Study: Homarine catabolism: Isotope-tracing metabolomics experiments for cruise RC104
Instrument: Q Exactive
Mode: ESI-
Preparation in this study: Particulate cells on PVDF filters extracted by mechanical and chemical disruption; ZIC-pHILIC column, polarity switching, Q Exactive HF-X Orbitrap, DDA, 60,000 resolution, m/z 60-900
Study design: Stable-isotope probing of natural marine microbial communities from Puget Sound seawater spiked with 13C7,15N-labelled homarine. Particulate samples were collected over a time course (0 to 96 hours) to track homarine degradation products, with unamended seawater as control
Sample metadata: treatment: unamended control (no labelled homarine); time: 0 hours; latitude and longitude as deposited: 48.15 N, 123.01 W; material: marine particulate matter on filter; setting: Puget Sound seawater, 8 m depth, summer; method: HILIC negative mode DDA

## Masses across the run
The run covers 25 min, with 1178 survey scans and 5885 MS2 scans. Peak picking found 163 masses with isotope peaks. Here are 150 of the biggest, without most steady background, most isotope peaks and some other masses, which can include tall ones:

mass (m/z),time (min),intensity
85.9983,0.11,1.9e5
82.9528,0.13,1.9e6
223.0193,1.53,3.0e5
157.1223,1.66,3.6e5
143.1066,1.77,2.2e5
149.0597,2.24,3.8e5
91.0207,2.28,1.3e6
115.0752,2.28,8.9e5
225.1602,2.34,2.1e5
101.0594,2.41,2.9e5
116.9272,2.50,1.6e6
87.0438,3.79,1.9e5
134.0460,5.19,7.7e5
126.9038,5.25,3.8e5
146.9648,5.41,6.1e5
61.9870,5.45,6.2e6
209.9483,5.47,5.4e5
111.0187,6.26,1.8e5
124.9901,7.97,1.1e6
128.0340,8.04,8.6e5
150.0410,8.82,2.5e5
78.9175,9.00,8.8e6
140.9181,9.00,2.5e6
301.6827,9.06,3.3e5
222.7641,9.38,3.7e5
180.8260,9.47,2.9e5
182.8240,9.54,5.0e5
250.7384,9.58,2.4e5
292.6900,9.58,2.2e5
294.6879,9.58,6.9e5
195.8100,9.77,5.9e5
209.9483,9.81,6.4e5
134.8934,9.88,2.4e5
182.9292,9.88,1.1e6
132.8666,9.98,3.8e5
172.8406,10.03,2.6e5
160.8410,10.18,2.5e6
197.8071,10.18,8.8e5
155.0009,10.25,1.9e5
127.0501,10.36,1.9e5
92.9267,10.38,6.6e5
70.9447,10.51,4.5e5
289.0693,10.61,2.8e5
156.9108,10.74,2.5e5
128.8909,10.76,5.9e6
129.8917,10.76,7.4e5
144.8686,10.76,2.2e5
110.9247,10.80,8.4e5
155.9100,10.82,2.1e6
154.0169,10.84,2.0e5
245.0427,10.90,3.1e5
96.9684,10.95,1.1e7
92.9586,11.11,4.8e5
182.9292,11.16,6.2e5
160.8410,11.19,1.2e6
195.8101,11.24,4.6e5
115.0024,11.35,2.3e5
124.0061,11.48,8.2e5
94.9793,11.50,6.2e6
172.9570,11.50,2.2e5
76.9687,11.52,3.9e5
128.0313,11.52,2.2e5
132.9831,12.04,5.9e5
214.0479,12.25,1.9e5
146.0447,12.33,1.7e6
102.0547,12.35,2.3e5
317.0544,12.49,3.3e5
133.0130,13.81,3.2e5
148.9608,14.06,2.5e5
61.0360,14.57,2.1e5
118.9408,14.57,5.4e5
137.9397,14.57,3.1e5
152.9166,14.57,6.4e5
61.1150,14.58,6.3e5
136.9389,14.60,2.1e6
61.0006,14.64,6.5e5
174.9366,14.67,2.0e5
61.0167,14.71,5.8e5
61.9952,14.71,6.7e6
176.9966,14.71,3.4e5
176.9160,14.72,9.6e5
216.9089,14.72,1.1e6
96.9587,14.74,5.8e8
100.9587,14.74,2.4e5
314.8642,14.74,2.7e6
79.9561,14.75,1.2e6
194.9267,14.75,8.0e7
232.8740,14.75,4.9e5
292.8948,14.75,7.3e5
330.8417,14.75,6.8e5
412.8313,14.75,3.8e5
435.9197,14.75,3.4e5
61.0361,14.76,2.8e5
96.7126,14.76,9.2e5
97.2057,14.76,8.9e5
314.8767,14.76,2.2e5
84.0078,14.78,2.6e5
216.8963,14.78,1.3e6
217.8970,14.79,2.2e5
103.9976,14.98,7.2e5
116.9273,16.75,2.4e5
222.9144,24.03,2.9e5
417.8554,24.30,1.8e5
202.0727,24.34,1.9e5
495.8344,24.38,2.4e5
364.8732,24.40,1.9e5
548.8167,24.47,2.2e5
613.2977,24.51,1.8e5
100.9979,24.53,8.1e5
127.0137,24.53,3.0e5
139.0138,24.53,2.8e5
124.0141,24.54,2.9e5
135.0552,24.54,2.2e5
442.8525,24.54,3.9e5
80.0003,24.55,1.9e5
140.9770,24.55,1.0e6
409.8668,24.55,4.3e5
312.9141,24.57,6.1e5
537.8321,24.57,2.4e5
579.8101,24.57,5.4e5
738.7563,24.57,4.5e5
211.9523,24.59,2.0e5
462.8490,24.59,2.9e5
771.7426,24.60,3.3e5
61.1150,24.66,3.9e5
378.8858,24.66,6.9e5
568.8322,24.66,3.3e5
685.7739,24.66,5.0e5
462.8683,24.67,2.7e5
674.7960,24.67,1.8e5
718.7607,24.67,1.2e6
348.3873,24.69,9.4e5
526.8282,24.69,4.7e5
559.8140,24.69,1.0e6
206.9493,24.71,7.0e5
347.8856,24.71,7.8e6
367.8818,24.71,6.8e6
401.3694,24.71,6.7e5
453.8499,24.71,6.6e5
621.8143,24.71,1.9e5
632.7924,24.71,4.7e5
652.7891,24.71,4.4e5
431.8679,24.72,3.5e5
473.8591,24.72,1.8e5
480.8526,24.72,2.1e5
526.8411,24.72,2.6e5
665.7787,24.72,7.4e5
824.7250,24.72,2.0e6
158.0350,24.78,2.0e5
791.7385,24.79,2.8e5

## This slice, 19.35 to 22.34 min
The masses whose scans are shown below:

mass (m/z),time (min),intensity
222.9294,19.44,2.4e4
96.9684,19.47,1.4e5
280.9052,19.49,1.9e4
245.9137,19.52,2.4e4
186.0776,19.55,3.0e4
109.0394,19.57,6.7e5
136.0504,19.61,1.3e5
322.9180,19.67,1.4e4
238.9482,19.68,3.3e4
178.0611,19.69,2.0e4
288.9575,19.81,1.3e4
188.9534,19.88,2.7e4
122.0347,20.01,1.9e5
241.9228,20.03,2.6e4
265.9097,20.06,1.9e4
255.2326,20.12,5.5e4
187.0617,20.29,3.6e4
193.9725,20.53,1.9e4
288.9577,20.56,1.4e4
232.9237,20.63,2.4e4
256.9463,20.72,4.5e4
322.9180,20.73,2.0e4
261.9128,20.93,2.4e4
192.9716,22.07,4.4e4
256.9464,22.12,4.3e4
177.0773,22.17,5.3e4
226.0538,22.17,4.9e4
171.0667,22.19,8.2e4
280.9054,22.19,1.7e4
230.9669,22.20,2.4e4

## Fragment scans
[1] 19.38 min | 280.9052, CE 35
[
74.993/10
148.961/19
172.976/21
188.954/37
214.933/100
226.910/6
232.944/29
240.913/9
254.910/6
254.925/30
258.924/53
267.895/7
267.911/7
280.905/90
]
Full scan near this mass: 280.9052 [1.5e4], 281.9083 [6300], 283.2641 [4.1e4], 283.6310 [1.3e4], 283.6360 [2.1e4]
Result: Likely inorganic or metal-containing ion. Estimated probability 0.80.

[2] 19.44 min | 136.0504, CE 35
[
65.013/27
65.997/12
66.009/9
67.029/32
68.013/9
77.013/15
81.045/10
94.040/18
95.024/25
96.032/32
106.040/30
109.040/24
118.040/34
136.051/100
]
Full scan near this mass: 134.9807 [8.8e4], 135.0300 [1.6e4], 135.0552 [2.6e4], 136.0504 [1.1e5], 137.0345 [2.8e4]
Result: Precursor loses H2O to 118.040, HCN to 109.040, CH2O to 106.040, C2H2O to 94.040. Formula: undetermined. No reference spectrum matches.

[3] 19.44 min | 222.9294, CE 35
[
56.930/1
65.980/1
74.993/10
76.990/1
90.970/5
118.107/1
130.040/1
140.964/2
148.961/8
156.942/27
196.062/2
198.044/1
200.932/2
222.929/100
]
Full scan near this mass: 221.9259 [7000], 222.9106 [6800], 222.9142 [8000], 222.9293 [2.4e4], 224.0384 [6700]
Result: Likely inorganic or metal-containing ion. Estimated probability 0.80.

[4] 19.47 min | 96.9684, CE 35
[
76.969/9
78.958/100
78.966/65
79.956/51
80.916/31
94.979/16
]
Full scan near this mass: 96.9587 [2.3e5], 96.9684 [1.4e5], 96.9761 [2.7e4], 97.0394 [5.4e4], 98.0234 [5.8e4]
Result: Likely inorganic or metal-containing ion. Estimated probability 0.80. The spectrum may be mixed.

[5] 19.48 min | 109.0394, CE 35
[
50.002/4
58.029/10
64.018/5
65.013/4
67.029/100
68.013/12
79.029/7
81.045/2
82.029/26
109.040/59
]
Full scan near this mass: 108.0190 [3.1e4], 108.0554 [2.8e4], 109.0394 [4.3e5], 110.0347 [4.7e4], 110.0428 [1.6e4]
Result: Precursor loses HCN to 82.029, C2H2O to 67.029. Formula: undetermined. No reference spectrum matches.

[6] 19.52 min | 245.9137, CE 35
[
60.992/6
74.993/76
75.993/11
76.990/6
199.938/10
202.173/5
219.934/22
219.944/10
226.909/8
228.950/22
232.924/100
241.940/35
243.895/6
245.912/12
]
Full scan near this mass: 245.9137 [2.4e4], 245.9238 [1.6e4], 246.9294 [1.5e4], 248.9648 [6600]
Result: Likely inorganic or metal-containing ion. Estimated probability 0.80.

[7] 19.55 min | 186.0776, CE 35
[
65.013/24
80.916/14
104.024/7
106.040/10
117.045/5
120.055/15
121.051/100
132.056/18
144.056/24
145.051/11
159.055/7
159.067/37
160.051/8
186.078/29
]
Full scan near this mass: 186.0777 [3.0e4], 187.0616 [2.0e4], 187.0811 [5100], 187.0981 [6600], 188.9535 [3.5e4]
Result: Ion formula C9H8N5-; adduct and structure open. This scan alone may not settle the call.

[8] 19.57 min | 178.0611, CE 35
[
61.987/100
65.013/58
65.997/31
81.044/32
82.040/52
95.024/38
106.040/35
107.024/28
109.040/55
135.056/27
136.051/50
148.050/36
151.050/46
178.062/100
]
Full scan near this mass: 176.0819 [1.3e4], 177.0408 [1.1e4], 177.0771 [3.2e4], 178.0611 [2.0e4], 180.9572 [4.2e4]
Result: Tentative composition C8H8N3O2-. This scan alone may not settle the call.

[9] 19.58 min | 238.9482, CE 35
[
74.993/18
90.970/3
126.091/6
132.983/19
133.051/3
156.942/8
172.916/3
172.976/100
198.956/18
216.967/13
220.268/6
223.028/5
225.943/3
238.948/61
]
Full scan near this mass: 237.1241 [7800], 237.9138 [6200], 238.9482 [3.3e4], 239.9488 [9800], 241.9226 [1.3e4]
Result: Likely inorganic or metal-containing ion. Estimated probability 0.80.

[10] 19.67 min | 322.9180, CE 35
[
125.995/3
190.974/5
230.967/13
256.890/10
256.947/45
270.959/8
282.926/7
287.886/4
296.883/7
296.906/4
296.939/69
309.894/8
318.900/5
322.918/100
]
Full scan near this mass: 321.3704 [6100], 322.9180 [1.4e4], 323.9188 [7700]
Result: Likely inorganic or metal-containing ion. Estimated probability 0.80.

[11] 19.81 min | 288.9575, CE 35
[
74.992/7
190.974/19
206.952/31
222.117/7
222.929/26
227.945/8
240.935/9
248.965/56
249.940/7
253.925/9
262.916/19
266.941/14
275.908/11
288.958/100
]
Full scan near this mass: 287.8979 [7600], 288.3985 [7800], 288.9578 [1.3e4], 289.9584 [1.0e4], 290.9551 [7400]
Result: Likely inorganic or metal-containing ion. Estimated probability 0.80.

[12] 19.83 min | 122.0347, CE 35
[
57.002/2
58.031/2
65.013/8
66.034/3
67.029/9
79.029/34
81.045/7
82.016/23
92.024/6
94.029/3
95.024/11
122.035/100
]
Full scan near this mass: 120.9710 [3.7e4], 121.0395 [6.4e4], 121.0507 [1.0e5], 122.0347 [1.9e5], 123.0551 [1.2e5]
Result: Precursor loses HCN to 95.024, CH2O to 92.024, HNCO to 79.029. Formula: undetermined. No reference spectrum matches.

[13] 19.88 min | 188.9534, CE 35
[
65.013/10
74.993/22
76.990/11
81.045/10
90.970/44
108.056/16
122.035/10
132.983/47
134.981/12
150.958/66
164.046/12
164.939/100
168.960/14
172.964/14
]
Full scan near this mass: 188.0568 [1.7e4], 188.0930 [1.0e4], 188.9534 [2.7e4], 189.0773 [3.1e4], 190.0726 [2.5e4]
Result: Formula: undetermined. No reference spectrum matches. The spectrum may be mixed.

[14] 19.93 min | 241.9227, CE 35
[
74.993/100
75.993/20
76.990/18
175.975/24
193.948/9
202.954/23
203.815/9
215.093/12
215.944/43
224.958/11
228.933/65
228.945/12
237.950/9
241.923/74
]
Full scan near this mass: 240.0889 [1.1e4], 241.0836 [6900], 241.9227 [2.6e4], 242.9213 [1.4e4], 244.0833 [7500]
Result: Likely inorganic or metal-containing ion. Estimated probability 0.80.

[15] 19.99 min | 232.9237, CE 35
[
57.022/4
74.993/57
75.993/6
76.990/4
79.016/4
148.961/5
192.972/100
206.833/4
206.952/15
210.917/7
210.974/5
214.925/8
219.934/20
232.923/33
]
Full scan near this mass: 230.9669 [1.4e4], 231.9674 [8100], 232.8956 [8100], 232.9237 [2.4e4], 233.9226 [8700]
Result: Likely inorganic or metal-containing ion. Estimated probability 0.80.

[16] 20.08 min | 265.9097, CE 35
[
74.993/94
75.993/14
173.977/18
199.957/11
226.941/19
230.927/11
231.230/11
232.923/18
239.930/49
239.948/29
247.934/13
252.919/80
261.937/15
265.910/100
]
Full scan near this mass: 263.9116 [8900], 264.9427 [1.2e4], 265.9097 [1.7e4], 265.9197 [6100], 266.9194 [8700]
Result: Likely inorganic or metal-containing ion. Estimated probability 0.80.

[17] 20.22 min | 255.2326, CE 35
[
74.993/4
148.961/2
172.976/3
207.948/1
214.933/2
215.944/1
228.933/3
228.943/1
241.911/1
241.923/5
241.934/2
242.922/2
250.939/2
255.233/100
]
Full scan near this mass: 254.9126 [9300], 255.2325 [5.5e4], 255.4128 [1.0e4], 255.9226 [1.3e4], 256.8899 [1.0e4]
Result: Tentative composition C16H31O2-.

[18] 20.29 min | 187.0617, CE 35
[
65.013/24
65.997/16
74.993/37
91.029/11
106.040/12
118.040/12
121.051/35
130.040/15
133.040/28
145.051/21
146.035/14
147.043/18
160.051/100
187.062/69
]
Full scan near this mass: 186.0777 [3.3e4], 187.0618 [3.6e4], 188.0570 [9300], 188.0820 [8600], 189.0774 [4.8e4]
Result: Precursor loses HCN to 160.051, C2H2O to 145.051. Formula: undetermined. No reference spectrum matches.

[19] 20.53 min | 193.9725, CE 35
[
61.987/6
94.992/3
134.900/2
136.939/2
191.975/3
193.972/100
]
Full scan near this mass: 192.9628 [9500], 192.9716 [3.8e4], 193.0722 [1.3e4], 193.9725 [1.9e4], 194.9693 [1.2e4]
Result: Likely inorganic or metal-containing ion. Estimated probability 0.65.

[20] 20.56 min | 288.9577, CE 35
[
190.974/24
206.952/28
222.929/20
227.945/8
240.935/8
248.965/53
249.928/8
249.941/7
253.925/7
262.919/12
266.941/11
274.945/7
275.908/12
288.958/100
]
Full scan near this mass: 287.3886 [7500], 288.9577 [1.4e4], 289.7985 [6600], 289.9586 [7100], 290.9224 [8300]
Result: Likely inorganic or metal-containing ion. Estimated probability 0.80.

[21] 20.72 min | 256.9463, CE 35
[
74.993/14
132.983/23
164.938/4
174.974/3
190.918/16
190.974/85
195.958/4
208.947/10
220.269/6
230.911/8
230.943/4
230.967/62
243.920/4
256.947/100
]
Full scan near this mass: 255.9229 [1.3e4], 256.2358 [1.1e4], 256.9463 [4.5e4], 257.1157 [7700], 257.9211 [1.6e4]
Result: Likely inorganic or metal-containing ion. Estimated probability 0.80.

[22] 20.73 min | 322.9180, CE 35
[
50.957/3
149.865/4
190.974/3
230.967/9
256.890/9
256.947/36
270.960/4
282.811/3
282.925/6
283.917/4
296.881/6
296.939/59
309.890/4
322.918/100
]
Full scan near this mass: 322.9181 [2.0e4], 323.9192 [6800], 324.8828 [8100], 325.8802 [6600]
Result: Likely inorganic or metal-containing ion. Estimated probability 0.80.

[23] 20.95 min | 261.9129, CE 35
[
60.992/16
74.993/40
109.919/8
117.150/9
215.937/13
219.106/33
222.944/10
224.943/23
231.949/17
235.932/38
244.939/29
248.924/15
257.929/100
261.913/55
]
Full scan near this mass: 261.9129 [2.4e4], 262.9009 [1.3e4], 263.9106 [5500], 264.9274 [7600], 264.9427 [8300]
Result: Likely inorganic or metal-containing ion. Estimated probability 0.80.

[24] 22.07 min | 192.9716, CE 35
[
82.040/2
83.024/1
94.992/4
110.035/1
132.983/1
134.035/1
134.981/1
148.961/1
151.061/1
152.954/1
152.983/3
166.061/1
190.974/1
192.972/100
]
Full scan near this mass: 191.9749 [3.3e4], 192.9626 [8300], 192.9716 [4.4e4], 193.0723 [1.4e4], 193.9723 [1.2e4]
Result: Likely inorganic or metal-containing ion. This scan alone may not settle the call. Estimated probability 0.78.

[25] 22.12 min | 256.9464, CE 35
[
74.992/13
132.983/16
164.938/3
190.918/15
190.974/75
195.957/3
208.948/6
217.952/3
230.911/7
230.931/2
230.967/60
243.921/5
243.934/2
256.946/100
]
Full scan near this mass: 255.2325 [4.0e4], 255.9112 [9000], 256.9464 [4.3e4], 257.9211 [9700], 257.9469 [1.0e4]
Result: Likely inorganic or metal-containing ion. Estimated probability 0.80.

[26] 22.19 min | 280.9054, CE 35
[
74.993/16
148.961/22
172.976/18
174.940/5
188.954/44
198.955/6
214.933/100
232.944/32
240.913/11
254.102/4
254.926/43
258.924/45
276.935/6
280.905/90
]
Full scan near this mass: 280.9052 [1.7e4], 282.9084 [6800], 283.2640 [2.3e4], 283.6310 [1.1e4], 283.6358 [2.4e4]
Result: Likely inorganic or metal-containing ion. Estimated probability 0.80.

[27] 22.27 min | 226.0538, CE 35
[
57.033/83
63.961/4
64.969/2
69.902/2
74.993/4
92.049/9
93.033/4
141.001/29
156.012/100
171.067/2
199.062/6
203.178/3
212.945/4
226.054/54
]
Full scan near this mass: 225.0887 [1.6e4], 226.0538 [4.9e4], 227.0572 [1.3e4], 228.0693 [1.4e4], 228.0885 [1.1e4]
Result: Tentative composition C10H12NO3S-. This spectrum alone may not be enough to confirm it.

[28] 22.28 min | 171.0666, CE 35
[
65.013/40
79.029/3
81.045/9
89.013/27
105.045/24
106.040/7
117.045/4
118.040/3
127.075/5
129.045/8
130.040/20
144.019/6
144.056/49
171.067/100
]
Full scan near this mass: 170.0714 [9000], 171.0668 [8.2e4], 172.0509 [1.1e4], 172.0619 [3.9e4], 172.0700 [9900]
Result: Tentative composition C9H7N4-. This spectrum alone may not be enough to confirm it.

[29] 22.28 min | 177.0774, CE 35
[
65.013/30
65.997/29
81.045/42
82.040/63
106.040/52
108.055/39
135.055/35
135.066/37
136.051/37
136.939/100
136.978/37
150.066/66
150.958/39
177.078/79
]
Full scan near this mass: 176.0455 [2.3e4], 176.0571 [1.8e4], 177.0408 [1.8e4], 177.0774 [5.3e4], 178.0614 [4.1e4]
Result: Tentative composition C8H9N4O-. Another ion of the same compound would help confirm this.

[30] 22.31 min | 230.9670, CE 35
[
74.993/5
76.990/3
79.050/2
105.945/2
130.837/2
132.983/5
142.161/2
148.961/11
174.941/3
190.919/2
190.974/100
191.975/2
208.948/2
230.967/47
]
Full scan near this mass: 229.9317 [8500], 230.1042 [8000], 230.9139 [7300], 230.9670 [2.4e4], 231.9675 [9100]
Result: Likely inorganic or metal-containing ion. Estimated probability 0.80.

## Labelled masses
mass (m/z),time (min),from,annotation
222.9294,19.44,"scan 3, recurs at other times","probably an inorganic or metal-containing ion (perhaps background, or a peak's tail)"
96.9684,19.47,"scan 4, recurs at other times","probably an inorganic or metal-containing ion (perhaps background, or a peak's tail)"
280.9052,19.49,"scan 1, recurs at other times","probably an inorganic or metal-containing ion (perhaps background, or a peak's tail)"
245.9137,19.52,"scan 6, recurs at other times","probably an inorganic or metal-containing ion (perhaps background, or a peak's tail)"
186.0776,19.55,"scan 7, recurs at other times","probably C9H8N5- (perhaps background, or a peak's tail)"
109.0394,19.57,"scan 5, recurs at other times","unlabelled (perhaps background, or a peak's tail)"
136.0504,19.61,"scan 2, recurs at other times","unlabelled (perhaps background, or a peak's tail)"
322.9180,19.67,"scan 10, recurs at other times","probably an inorganic or metal-containing ion (perhaps background, or a peak's tail)"
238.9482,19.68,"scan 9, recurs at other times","probably an inorganic or metal-containing ion (perhaps background, or a peak's tail)"
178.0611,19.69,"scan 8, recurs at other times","tentatively C8H8N3O2- (perhaps background, or a peak's tail)"
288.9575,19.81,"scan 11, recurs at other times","probably an inorganic or metal-containing ion (perhaps background, or a peak's tail)"
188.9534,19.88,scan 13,unlabelled
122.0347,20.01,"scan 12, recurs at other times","unlabelled (perhaps background, or a peak's tail)"
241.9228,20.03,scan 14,probably an inorganic or metal-containing ion
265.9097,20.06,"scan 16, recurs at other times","probably an inorganic or metal-containing ion (perhaps background, or a peak's tail)"
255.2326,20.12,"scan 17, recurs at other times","tentatively C16H31O2- (perhaps background, or a peak's tail)"
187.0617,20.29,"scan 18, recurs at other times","unlabelled (perhaps background, or a peak's tail)"
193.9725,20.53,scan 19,probably an inorganic or metal-containing ion
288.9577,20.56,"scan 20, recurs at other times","probably an inorganic or metal-containing ion (perhaps background, or a peak's tail)"
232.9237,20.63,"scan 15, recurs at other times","probably an inorganic or metal-containing ion (perhaps background, or a peak's tail)"
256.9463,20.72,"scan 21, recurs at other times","probably an inorganic or metal-containing ion (perhaps background, or a peak's tail)"
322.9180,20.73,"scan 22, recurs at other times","probably an inorganic or metal-containing ion (perhaps background, or a peak's tail)"
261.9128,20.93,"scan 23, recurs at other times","probably an inorganic or metal-containing ion (perhaps background, or a peak's tail)"
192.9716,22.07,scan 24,probably an inorganic or metal-containing ion
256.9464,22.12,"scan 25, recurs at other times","probably an inorganic or metal-containing ion (perhaps background, or a peak's tail)"
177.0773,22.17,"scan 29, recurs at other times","tentatively C8H9N4O- (perhaps background, or a peak's tail)"
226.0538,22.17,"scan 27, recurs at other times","tentatively C10H12NO3S- (perhaps background, or a peak's tail)"
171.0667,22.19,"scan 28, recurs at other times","tentatively C9H7N4- (perhaps background, or a peak's tail)"
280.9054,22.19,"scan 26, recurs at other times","probably an inorganic or metal-containing ion (perhaps background, or a peak's tail)"
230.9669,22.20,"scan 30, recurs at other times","probably an inorganic or metal-containing ion (perhaps background, or a peak's tail)"